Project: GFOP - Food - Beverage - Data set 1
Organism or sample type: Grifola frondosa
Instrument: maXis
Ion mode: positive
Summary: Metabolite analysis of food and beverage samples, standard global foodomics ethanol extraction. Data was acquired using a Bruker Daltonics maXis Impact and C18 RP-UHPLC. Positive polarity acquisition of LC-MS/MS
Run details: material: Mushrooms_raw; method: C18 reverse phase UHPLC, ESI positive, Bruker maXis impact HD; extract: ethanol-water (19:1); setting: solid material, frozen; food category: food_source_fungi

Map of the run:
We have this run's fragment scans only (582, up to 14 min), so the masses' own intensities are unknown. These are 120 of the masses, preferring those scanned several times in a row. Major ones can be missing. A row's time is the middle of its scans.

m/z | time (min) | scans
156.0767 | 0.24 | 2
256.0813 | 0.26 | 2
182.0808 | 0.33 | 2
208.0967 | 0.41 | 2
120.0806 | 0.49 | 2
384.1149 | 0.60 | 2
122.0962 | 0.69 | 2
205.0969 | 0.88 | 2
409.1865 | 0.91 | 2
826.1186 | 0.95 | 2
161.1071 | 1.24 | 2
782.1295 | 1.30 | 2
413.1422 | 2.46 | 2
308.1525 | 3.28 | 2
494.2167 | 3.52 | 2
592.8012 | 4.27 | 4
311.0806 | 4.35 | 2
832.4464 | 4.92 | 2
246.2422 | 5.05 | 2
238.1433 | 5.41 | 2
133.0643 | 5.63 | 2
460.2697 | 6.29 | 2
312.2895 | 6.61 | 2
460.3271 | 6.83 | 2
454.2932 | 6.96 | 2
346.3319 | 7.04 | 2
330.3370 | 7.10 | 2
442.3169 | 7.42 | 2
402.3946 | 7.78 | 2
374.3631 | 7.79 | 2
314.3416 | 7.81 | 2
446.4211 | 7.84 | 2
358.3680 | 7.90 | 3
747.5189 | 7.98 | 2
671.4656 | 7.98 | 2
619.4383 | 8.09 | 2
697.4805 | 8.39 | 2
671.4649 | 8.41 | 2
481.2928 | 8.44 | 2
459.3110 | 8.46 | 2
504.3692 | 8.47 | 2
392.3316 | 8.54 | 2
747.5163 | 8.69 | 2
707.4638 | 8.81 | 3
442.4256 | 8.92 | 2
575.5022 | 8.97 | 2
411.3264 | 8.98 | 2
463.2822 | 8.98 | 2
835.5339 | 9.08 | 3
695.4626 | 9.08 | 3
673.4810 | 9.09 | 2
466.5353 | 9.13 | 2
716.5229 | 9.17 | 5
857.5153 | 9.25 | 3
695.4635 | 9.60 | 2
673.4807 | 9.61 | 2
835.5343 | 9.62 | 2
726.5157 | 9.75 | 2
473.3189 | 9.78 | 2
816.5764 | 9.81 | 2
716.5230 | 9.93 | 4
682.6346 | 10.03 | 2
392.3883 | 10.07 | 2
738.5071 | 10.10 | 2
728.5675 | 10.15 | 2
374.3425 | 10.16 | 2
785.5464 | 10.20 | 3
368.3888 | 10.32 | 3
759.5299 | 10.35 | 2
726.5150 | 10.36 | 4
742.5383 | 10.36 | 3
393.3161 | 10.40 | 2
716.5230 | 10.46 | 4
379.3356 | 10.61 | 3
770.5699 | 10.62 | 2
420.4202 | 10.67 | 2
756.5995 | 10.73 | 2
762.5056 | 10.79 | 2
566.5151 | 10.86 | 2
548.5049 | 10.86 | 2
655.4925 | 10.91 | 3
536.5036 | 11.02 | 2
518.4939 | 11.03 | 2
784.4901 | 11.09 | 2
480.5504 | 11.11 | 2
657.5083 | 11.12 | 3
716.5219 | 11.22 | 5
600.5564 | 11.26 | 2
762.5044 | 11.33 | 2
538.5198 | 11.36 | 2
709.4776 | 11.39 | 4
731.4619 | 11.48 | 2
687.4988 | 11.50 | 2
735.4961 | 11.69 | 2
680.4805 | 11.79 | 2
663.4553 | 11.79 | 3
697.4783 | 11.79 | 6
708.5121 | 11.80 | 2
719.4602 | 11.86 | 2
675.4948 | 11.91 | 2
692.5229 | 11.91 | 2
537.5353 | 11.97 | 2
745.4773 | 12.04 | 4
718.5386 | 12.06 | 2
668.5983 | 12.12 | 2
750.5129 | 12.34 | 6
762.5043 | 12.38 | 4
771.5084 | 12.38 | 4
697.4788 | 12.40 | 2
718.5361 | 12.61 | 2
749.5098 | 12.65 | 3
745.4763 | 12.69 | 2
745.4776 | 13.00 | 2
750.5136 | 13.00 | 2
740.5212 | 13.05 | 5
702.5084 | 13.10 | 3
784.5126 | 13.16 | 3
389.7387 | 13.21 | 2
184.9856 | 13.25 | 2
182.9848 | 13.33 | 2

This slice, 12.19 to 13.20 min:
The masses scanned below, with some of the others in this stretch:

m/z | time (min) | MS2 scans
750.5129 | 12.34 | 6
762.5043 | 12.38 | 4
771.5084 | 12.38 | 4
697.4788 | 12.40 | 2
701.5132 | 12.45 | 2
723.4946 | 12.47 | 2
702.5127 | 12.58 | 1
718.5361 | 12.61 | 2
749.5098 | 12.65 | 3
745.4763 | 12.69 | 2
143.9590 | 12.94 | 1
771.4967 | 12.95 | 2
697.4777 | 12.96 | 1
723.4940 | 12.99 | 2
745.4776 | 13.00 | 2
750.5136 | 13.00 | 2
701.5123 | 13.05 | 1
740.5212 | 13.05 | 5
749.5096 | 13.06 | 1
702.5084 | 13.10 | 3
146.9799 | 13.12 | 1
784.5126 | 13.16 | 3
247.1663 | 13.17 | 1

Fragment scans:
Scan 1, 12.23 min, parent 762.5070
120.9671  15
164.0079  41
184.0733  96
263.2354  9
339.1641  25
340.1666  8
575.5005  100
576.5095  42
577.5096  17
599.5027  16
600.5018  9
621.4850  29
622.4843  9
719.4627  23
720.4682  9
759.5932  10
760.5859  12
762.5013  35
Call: Tentative composition C41H74NNaO8P+. Confidence 0.59. Likely class: Glycerophospholipids.
Annotated peaks: 164.0079 = C2H8NNaO4P+; 621.4850 = C39H66NaO4+ (loss of C2H8NO4P); 719.4627 = C39H69NaO8P+ (loss of C2H5N); 762.5013 = precursor

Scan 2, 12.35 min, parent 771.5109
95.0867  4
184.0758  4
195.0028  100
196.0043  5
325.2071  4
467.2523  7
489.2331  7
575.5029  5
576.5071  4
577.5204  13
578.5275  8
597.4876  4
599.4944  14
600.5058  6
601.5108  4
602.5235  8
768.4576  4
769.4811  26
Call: Ion C40H77NaO10P+, likely [M+Na]+ of C40H77O10P; structure open. Confidence 0.77. Likely class: Glycerophospholipids. This scan alone may not settle the call.
Annotated peaks: 195.0028 = C3H9NaO6P+; 467.2523 = C23H41NaO6P+; 577.5204 = C37H69O4+ (loss of C3H8NaO6P)

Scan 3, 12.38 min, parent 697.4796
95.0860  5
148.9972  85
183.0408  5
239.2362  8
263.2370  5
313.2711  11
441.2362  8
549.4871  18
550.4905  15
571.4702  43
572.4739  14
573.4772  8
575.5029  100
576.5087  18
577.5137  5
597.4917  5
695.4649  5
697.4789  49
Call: Ion C37H71NaO8P+, likely [M+Na]+ of C37H71O8P; structure open. Confidence 0.72. Likely class: Glycerophospholipids. This scan alone may not settle the call.
Annotated peaks: 95.0860 = C7H11+; 148.9972 = C2H7NaO4P+; 239.2362 = C16H31O+; 263.2370 = C18H31O+; 441.2362 = C21H39NaO6P+; 571.4702 = C35H64NaO4+ (loss of C2H7O4P); 575.5029 = C35H68NaO4+ (loss of C2H3O4P); 697.4789 = precursor
Structure candidates for C37H71O8P [M+Na]+, most likely first: CCCCCCC=CCCCCCCCC(=O)OC(COC(=O)CCCCCCCCCCCCCCC)COP(=O)(O)OCC, p=0.29; CCCCCCCCC=CCCCCCCCC(=O)OC(COC(=O)CCCCCCCCCCCCC)COP(=O)(O)OCC, p=0.04; not listed, p=0.67

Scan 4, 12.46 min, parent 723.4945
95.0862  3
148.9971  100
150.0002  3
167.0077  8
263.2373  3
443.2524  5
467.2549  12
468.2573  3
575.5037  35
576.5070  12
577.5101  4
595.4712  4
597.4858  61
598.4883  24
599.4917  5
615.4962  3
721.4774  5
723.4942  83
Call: [M+Na]+ of C39H73O8P; a weak lead is CCCCCC=CCC=CCCCCCCCC(=O)OCC(COP(=O)(O)OCC)OC(=O)CCCCCCCCCCCCCCC or something close to it. Confidence 0.53. Likely class: Glycerophospholipids.
Annotated peaks: 148.9971 = C2H7NaO4P+; 167.0077 = C2H9NaO5P+; 443.2524 = C21H41NaO6P+; 467.2549 = C23H41NaO6P+; 723.4942 = precursor

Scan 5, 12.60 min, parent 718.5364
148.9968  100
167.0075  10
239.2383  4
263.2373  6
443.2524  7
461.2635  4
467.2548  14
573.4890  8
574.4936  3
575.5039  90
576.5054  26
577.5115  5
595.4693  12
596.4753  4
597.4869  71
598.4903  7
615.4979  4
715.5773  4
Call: The ion is C39H77NO8P+. Confidence 0.93. Likely class: Glycerophospholipids.
Annotated peaks: 239.2383 = C16H31O+; 263.2373 = C18H31O+; 461.2635 = C23H42O7P+; 573.4890 = C37H65O4+; 575.5039 = C37H67O4+; 595.4693 = C32H68O7P+ (loss of C7H9NO); 597.4869 = C32H70O7P+ (loss of C7H7NO); 615.4979 = C39H67O5+

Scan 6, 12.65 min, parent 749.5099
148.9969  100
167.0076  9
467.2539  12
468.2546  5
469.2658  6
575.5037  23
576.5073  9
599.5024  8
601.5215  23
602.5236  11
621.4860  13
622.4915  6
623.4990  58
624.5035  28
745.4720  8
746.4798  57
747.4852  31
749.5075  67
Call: [M+Na]+ of C41H75O8P; a weak lead is CCCCCC=CCC=CCCCCCCCC(=O)OC(COC(=O)CCCCCCCC=CCCCCCCCC)COP(=O)(O)OCC or something close to it. Confidence 0.51. Likely class: Glycerophospholipids.
Annotated peaks: 148.9969 = C2H7NaO4P+; 167.0076 = C2H9NaO5P+; 469.2658 = C23H43NaO6P+; 601.5215 = C39H69O4+ (loss of C2H6NaO4P); 749.5075 = precursor

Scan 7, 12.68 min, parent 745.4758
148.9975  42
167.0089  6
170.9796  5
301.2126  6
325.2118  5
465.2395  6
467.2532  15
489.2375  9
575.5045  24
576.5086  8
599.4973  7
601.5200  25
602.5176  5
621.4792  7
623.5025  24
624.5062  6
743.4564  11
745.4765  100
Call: Ion C41H71NaO8P+, likely [M+Na]+ of C41H71O8P; structure open. Confidence 0.79. Likely class: Glycerophospholipids. This scan alone may not settle the call.
Annotated peaks: 148.9975 = C2H7NaO4P+; 167.0089 = C2H9NaO5P+; 301.2126 = C18H30NaO2+; 489.2375 = C25H39NaO6P+; 623.5025 = C39H68NaO4+ (loss of C2H3O4P); 745.4765 = precursor

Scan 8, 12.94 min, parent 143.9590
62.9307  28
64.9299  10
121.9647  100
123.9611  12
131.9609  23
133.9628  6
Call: Reads as inorganic or metal-containing ion. Confidence 0.80.

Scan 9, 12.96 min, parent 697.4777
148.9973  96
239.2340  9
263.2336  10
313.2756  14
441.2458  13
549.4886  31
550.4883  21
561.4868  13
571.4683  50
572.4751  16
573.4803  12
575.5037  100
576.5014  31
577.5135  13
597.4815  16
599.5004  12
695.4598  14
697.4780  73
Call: Ion C39H70O8P+, likely [M+H]+ of C39H69O8P; structure open. Confidence 0.85. Likely class: Glycerophospholipids. This scan alone may not settle the call.
Annotated peaks: 313.2756 = C19H37O3+; 549.4886 = C35H65O4+ (loss of C4H5O4P); 561.4868 = C36H65O4+ (loss of C3H5O4P); 571.4683 = C37H63O4+ (loss of C2H7O4P); 575.5037 = C37H67O4+ (loss of C2H3O4P); 599.5004 = C39H67O4+ (loss of H3PO4); 697.4780 = precursor

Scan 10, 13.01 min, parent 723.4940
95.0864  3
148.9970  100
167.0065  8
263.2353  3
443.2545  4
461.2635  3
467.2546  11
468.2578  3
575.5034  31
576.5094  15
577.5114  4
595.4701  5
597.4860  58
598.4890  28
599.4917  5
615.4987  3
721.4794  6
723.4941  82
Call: [M+Na]+ of C39H73O8P; a weak lead is CCCCCC=CCC=CCCCCCCCC(=O)OCC(COP(=O)(O)OCC)OC(=O)CCCCCCCCCCCCCCC or something close to it. Confidence 0.53. Likely class: Glycerophospholipids.
Annotated peaks: 148.9970 = C2H7NaO4P+; 467.2546 = C23H41NaO6P+; 723.4941 = precursor

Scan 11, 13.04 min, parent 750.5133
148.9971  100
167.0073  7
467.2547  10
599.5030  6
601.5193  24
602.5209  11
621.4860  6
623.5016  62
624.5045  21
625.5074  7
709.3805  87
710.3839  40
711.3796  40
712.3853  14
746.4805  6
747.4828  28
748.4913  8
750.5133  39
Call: [M+Na]+ of C41H75O8P; probably CCC=CCC=CCC=CCCCCCCCCCC(=O)OC(COC(=O)CCCCCCCCCCCCCCC)COP(=O)(O)OCC or a near isomer. Confidence 0.82. Likely class: Glycerophospholipids. The selected precursor is its M+1 isotope peak.

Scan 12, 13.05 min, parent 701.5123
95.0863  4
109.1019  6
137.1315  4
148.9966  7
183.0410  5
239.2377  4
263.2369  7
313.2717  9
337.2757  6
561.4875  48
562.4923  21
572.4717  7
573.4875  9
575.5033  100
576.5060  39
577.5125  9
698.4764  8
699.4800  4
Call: [M+H]+ of C39H73O8P; a weak lead is 1-palmitoyl-2-linoleoyl-glycero-3-phosphoethanol, CCCCCC=CCC=CCCCCCCCC(=O)OC(COC(=O)CCCCCCCCCCCCCCC)COP(=O)(O)OCC or something close to it. Confidence 0.53. Likely class: Glycerophospholipids.
Annotated peaks: 95.0863 = C7H11+; 109.1019 = C8H13+; 137.1315 = C10H17+; 183.0410 = C5H12O5P+; 239.2377 = C16H31O+; 263.2369 = C18H31O+; 313.2717 = C19H37O3+; 337.2757 = C21H37O3+; 561.4875 = C36H65O4+ (loss of C3H9O4P); 573.4875 = C37H65O4+; 575.5033 = C37H67O4+ (loss of C2H7O4P)

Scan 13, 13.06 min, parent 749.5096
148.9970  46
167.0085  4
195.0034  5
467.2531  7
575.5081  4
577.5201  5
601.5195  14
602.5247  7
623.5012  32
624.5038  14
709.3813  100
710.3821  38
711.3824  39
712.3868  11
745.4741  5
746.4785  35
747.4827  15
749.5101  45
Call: The ion is C41H75NaO8P+. Some main peaks are unassigned, so the spectrum may be mixed.

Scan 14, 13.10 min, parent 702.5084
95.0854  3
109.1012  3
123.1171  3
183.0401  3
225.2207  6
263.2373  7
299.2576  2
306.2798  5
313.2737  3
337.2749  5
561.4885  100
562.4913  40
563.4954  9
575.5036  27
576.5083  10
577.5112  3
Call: phosphatidylethanolamine; PE 33:2; C38H72NO8P; [M+H]+.
Annotated peaks: 225.2207 = C15H29O+; 263.2373 = C18H31O+; 306.2798 = C20H36NO+; 337.2749 = C21H37O3+; 561.4885 = C36H65O4+ (loss of C2H8NO4P); 575.5036 = C37H67O4+ (loss of CH6NO4P)

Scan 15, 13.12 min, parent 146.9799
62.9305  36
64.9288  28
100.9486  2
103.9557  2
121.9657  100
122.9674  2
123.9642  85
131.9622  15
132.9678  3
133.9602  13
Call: Reads as inorganic or metal-containing ion. Confidence 0.80.

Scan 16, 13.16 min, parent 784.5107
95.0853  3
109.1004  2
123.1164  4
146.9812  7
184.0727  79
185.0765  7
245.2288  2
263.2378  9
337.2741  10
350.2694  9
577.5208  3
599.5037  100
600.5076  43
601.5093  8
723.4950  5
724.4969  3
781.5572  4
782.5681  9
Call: Ion C42H75NO10P+, likely [M+H]+ of C42H74NO10P; structure open. Confidence 0.97. Likely class: Glycerophospholipids.
Annotated peaks: 184.0727 = C5H15NO4P+; 263.2378 = C18H31O+; 337.2741 = C21H37O3+; 350.2694 = C21H36NO3+; 599.5037 = C39H67O4+ (loss of C3H8NO6P); 723.4950 = C41H72O8P+ (loss of CH3NO2)

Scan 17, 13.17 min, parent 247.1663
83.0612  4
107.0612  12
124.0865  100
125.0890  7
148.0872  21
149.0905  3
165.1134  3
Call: Tentative composition C12H19N6+. Confidence 0.74.
Annotated peaks: 107.0612 = C6H7N2+ (loss of C6H12N4); 124.0865 = C6H10N3+ (loss of C6H9N3); 148.0872 = C8H10N3+ (loss of C4H9N3)

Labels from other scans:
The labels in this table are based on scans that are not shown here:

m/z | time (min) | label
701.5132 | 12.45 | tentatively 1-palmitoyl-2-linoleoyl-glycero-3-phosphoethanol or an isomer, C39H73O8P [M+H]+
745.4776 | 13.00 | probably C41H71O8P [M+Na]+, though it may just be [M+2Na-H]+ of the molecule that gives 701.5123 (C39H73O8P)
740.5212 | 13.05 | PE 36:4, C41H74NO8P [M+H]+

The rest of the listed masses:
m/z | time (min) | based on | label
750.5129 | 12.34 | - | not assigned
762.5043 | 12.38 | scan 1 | tentatively C41H74NNaO8P+
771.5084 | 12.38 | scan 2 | probably C40H77O10P [M+Na]+
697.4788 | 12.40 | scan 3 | probably C37H71O8P [M+Na]+
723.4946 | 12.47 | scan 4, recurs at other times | tentatively CCCCCC=CCC=CCCCCCCCC(=O)OCC(COP(=O)(O)OCC)OC(=O)CCCCCCCCCCCCCCC or an isomer, C39H73O8P [M+Na]+ (perhaps background, or a peak's tail)
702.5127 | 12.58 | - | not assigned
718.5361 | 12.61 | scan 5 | C39H77NO8P+
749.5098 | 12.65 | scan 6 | tentatively CCCCCC=CCC=CCCCCCCCC(=O)OC(COC(=O)CCCCCCCC=CCCCCCCCC)COP(=O)(O)OCC or an isomer, C41H75O8P [M+Na]+
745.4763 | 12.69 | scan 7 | probably C41H71O8P [M+Na]+
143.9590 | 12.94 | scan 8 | probably an inorganic or metal-containing ion
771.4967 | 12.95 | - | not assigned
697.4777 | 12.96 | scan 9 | probably C39H69O8P [M+H]+
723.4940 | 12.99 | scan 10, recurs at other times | tentatively CCCCCC=CCC=CCCCCCCCC(=O)OCC(COP(=O)(O)OCC)OC(=O)CCCCCCCCCCCCCCC or an isomer, C39H73O8P [M+Na]+ (perhaps background, or a peak's tail)
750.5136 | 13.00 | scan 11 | perhaps an isotope peak of C41H75NaO8P+
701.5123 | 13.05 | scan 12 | tentatively 1-palmitoyl-2-linoleoyl-glycero-3-phosphoethanol or an isomer, C39H73O8P [M+H]+
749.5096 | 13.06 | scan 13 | probably C41H75NaO8P+ (the spectrum may be mixed)
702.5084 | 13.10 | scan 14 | PE 33:2, C38H72NO8P [M+H]+
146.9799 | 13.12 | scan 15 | probably an inorganic or metal-containing ion
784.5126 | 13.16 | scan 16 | probably C42H74NO10P [M+H]+
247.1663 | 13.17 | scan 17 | tentatively C12H19N6+